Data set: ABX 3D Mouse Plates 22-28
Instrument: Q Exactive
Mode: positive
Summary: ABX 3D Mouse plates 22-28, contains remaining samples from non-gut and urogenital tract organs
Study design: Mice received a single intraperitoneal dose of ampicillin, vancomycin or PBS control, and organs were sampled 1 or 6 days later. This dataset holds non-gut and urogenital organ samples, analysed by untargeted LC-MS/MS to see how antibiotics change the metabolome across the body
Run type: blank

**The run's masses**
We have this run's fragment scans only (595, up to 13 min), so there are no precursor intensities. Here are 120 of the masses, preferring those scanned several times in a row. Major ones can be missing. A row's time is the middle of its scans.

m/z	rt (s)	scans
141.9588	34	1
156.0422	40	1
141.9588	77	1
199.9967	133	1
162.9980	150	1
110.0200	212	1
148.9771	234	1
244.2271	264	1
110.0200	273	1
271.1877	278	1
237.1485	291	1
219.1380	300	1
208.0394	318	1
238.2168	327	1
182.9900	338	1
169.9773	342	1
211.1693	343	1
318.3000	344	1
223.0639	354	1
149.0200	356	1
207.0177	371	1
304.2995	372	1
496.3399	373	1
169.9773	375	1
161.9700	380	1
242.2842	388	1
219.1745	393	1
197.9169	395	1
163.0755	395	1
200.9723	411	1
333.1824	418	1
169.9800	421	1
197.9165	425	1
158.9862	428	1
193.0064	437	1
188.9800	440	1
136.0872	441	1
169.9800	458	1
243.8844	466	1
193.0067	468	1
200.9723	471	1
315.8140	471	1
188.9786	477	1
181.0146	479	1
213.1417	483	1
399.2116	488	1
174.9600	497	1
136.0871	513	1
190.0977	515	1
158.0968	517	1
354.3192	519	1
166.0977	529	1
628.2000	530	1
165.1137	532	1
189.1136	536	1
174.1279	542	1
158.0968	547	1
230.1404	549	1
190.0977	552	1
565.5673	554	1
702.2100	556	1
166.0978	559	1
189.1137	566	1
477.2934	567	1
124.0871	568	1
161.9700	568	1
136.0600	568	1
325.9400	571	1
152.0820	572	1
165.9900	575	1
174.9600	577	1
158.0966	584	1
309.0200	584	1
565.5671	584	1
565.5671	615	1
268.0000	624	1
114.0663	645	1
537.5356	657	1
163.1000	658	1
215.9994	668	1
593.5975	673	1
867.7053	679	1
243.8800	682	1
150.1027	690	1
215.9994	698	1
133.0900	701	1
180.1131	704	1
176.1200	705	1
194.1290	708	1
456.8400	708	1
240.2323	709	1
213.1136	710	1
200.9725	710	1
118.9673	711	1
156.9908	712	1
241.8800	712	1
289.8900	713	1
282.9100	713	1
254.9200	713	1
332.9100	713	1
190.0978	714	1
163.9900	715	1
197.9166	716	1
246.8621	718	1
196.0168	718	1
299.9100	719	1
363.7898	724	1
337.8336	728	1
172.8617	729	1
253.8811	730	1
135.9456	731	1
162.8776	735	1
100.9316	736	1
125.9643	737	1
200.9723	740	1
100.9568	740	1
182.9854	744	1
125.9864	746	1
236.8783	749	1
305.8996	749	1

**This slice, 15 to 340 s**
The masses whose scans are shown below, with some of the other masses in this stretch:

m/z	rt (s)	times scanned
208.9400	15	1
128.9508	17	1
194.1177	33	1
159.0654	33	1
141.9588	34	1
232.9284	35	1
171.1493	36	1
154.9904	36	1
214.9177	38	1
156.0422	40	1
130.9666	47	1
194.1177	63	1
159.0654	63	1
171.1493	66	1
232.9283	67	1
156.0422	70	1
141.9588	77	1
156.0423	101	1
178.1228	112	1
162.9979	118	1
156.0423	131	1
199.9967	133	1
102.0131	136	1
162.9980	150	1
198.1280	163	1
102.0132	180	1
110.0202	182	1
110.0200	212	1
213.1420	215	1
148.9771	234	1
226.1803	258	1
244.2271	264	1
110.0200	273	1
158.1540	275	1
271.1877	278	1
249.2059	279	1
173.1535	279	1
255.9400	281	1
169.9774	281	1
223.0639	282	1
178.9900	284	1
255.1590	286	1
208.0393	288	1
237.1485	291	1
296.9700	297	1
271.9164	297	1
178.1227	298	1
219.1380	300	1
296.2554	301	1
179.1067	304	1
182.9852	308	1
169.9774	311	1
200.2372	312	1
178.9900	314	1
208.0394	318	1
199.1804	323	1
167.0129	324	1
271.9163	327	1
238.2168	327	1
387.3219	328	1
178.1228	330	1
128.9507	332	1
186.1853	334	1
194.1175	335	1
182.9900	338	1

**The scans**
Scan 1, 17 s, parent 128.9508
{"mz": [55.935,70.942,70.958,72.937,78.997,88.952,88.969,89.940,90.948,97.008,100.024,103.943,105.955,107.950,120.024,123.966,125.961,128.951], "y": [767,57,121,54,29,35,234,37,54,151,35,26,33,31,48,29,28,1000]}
Likely inorganic or metal-containing ion.

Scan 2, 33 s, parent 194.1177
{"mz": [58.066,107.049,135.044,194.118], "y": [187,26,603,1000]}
[M]+ of C11H16NO2; best candidate, uncertain: (4-carboxyphenyl)methyl-trimethylazanium, C[N+](C)(C)Cc1ccc(C(=O)O)cc1.
Assigned peaks:
194.118 C11H16NO2+ (precursor)
135.044 C8H7O2+ loss of C3H9N
107.049 C7H7O+ loss of C4H9NO
58.066 C3H8N+ loss of C8H8O2
Candidates for C11H16NO2 [M]+, with the chance of each:
(4-carboxyphenyl)methyl-trimethylazanium, C[N+](C)(C)Cc1ccc(C(=O)O)cc1 (58%)
(3-carboxyphenyl)methyl-trimethylazanium, C[N+](C)(C)Cc1cccc(C(=O)O)c1 (6%)
none of these (36%)

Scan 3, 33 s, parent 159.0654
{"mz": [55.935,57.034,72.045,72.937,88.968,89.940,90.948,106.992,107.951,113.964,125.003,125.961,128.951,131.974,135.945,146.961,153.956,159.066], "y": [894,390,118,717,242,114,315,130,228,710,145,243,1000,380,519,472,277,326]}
Ion formula probably C7H11O4+. A better scan would help confirm this. Some main peaks are unassigned, so the spectrum may be mixed.

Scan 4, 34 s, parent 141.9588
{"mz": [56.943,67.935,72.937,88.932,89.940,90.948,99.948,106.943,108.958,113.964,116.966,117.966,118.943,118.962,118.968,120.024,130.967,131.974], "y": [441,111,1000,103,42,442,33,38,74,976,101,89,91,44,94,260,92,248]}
Likely inorganic or metal-containing ion.

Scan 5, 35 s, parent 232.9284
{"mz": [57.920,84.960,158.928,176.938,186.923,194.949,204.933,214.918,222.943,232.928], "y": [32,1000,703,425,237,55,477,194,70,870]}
Likely inorganic or metal-containing ion.

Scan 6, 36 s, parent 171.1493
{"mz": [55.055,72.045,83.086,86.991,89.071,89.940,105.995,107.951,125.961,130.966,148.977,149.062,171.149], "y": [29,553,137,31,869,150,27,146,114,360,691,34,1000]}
[M+H]+ of C9H18N2O; best candidate, uncertain: 3-Cyclohexyl-1,1-dimethylurea, CN(C)C(=O)NC1CCCCC1.
Assigned peaks:
171.149 C9H19N2O+ (precursor)
89.071 C3H9N2O+ loss of C6H10
83.086 C6H11+ loss of C3H8N2O
72.045 C3H6NO+ loss of C6H13N
Candidates for C9H18N2O [M+H]+, with the chance of each:
3-Cyclohexyl-1,1-dimethylurea, CN(C)C(=O)NC1CCCCC1 (60%)
none of these (40%)

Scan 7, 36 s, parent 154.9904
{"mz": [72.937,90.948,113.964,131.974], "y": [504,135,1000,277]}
Likely inorganic or metal-containing ion.

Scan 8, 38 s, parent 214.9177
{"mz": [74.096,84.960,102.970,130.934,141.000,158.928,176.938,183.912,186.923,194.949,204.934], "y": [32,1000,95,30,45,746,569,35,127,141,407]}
Likely inorganic or metal-containing ion.

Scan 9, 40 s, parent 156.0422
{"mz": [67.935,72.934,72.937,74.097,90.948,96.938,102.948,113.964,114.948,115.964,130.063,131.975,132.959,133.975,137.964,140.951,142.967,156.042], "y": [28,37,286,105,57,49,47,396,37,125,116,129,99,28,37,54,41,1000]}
Likely inorganic or metal-containing ion. A better scan would help confirm this.

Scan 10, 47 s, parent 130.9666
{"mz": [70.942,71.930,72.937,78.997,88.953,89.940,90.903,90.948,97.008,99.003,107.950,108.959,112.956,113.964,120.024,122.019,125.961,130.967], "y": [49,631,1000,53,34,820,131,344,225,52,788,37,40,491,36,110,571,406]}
Probably not a sample metabolite as such: iron adduct ion, FeC2H5NO2+.

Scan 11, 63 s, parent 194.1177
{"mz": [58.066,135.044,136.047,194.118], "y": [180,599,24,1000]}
[M]+ of C11H16NO2; best candidate, uncertain: (4-carboxyphenyl)methyl-trimethylazanium, C[N+](C)(C)Cc1ccc(C(=O)O)cc1.
Assigned peaks:
194.118 C11H16NO2+ (precursor)
135.044 C8H7O2+ loss of C3H9N
58.066 C3H8N+ loss of C8H8O2
Candidates for C11H16NO2 [M]+, with the chance of each:
(4-carboxyphenyl)methyl-trimethylazanium, C[N+](C)(C)Cc1ccc(C(=O)O)cc1 (58%)
(3-carboxyphenyl)methyl-trimethylazanium, C[N+](C)(C)Cc1cccc(C(=O)O)c1 (6%)
none of these (36%)

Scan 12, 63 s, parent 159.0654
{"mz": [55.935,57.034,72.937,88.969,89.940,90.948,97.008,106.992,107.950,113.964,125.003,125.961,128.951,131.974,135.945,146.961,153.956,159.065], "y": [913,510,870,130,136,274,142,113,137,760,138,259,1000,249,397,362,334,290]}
Ion formula probably C7H11O4+. A better scan would help confirm this. Some main peaks are unassigned, so the spectrum may be mixed.

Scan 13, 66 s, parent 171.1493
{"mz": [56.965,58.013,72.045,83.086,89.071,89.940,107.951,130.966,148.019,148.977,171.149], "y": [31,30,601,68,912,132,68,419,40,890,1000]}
[M+H]+ of C9H18N2O; best candidate, uncertain: 3-Cyclohexyl-1,1-dimethylurea, CN(C)C(=O)NC1CCCCC1.
Assigned peaks:
171.149 C9H19N2O+ (precursor)
89.071 C3H9N2O+ loss of C6H10
83.086 C6H11+ loss of C3H8N2O
72.045 C3H6NO+ loss of C6H13N
Candidates for C9H18N2O [M+H]+, with the chance of each:
3-Cyclohexyl-1,1-dimethylurea, CN(C)C(=O)NC1CCCCC1 (59%)
none of these (41%)

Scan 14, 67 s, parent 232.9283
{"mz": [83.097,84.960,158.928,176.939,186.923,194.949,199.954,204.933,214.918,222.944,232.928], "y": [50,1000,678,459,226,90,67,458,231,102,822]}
Likely inorganic or metal-containing ion.

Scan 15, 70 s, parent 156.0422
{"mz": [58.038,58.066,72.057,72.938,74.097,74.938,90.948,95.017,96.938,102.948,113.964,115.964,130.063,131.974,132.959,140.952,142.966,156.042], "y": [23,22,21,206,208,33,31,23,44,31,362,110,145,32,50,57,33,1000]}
Likely inorganic or metal-containing ion. A better scan would help confirm this.

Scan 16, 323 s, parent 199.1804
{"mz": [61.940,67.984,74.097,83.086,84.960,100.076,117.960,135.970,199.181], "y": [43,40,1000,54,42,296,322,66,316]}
C11H23N2O+; most likely C11H22N2O as [M+H]+. No structure assigned. Likely class: Organic carbonic acids and derivatives.
Assigned peaks:
199.181 C11H23N2O+ (precursor)
100.076 C5H10NO+ loss of C6H13N
83.086 C6H11+ loss of C5H12N2O
74.097 C4H12N+ loss of C7H11NO
Candidates for C11H22N2O [M+H]+, with the chance of each:
3-cyclohexyl-1,1-diethylurea, CCN(CC)C(=O)NC1CCCCC1 (35%)
none of these (65%)

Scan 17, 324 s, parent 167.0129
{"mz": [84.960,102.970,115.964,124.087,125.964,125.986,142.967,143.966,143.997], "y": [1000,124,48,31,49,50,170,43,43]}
Likely inorganic or metal-containing ion.

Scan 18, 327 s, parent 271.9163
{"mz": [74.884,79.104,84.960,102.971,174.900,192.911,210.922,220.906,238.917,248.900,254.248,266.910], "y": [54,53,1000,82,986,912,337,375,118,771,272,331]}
Likely inorganic or metal-containing ion.

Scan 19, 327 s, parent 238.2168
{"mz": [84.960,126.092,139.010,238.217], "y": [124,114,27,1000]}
Ion formula probably C15H28NO+. A better scan would help confirm this.

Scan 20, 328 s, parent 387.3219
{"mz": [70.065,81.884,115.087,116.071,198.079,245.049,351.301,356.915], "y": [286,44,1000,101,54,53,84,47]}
Tentatively 3-hydroxyhexadecanoyl ornithine, CCCCCCCCCCCCCC(O)CC(=O)NC(CCCN)C(=O)O or a related isomer (C21H42N2O4, [M+H]+). Likely class: Carboxylic acids and derivatives.
Assigned peaks:
351.301 C21H39N2O2+ loss of 2 H2O
116.071 C5H10NO2+
115.087 C5H11N2O+
70.065 C4H8N+

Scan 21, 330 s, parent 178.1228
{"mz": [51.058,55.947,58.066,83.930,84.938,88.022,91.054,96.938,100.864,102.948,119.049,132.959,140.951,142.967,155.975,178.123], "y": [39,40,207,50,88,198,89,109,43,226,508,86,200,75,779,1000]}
Ion formula C11H16NO+; adduct and structure open.

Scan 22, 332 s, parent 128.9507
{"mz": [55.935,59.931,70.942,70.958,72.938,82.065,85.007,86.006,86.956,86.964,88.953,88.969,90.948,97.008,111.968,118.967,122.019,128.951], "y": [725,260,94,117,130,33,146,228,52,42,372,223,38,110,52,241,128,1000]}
Likely inorganic or metal-containing ion.

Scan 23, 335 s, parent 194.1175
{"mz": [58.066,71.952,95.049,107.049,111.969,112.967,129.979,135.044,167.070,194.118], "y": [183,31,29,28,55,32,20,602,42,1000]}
[M]+ of C11H16NO2; best candidate, uncertain: (4-carboxyphenyl)methyl-trimethylazanium, C[N+](C)(C)Cc1ccc(C(=O)O)cc1.
Assigned peaks:
194.118 C11H16NO2+ (precursor)
135.044 C8H7O2+ loss of C3H9N
107.049 C7H7O+ loss of C4H9NO
95.049 C6H7O+ loss of C5H9NO
58.066 C3H8N+ loss of C8H8O2
Candidates for C11H16NO2 [M]+, with the chance of each:
(4-carboxyphenyl)methyl-trimethylazanium, C[N+](C)(C)Cc1ccc(C(=O)O)cc1 (57%)
(3-carboxyphenyl)methyl-trimethylazanium, C[N+](C)(C)Cc1cccc(C(=O)O)c1 (6%)
none of these (37%)

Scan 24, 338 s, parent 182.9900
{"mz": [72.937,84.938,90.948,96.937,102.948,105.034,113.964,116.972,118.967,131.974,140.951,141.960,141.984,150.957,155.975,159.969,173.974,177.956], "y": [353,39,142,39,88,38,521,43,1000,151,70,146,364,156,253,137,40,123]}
Likely inorganic or metal-containing ion.

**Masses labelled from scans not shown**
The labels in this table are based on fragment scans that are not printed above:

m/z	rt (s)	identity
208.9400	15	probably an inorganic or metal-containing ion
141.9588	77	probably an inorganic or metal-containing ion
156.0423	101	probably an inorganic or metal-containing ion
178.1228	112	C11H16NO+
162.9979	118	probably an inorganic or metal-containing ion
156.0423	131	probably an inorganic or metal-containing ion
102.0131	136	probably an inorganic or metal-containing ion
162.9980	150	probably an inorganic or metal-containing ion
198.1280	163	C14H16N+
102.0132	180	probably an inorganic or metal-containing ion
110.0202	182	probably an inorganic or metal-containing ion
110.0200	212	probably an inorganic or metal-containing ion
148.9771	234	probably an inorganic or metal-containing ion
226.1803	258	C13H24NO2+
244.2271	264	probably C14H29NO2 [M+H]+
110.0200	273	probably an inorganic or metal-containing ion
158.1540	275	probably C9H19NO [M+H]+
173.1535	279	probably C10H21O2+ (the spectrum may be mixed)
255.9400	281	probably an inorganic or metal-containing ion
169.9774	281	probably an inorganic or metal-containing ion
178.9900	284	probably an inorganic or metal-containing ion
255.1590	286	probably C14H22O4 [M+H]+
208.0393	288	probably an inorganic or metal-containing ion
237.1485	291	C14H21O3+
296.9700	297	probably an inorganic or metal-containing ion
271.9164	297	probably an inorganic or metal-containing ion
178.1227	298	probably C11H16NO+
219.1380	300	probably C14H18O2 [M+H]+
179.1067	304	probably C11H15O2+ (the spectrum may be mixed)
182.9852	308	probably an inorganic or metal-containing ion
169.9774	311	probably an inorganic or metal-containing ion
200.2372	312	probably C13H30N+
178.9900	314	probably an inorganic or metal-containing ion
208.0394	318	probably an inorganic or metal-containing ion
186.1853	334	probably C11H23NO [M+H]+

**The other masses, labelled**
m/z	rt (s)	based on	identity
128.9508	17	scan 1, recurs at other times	probably an inorganic or metal-containing ion (perhaps background, or a peak's tail)
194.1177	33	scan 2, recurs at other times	tentatively (4-carboxyphenyl)methyl-trimethylazanium, C11H16NO2 [M]+, usually a lab contaminant (perhaps background, or a peak's tail)
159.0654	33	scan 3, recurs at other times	tentatively C7H11O4+ (the spectrum may be mixed) (perhaps background, or a peak's tail)
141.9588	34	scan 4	probably an inorganic or metal-containing ion
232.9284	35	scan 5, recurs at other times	probably an inorganic or metal-containing ion (perhaps background, or a peak's tail)
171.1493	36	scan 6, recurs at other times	tentatively 3-Cyclohexyl-1,1-dimethylurea, C9H18N2O [M+H]+ (perhaps background, or a peak's tail)
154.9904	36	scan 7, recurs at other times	probably an inorganic or metal-containing ion (perhaps background, or a peak's tail)
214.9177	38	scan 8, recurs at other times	probably an inorganic or metal-containing ion (perhaps background, or a peak's tail)
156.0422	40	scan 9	probably an inorganic or metal-containing ion
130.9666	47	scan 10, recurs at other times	probably an iron adduct ion (perhaps background, or a peak's tail)
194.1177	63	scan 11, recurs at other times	tentatively (4-carboxyphenyl)methyl-trimethylazanium, C11H16NO2 [M]+, usually a lab contaminant (perhaps background, or a peak's tail)
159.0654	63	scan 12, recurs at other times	tentatively C7H11O4+ (the spectrum may be mixed) (perhaps background, or a peak's tail)
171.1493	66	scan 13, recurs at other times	tentatively 3-Cyclohexyl-1,1-dimethylurea, C9H18N2O [M+H]+ (perhaps background, or a peak's tail)
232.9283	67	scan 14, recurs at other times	probably an inorganic or metal-containing ion (perhaps background, or a peak's tail)
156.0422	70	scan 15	probably an inorganic or metal-containing ion
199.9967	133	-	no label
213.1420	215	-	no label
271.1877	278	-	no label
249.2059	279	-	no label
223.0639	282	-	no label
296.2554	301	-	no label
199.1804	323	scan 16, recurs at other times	probably C11H22N2O [M+H]+ (perhaps background, or a peak's tail)
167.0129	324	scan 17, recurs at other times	probably an inorganic or metal-containing ion (perhaps background, or a peak's tail)
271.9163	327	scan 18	probably an inorganic or metal-containing ion
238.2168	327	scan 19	tentatively C15H28NO+
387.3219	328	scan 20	tentatively 3-hydroxyhexadecanoyl ornithine or an isomer, C21H42N2O4 [M+H]+
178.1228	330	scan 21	probably C11H16NO+
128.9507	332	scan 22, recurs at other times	probably an inorganic or metal-containing ion (perhaps background, or a peak's tail)
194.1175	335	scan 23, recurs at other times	tentatively (4-carboxyphenyl)methyl-trimethylazanium, C11H16NO2 [M]+, usually a lab contaminant (perhaps background, or a peak's tail)
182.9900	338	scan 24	probably an inorganic or metal-containing ion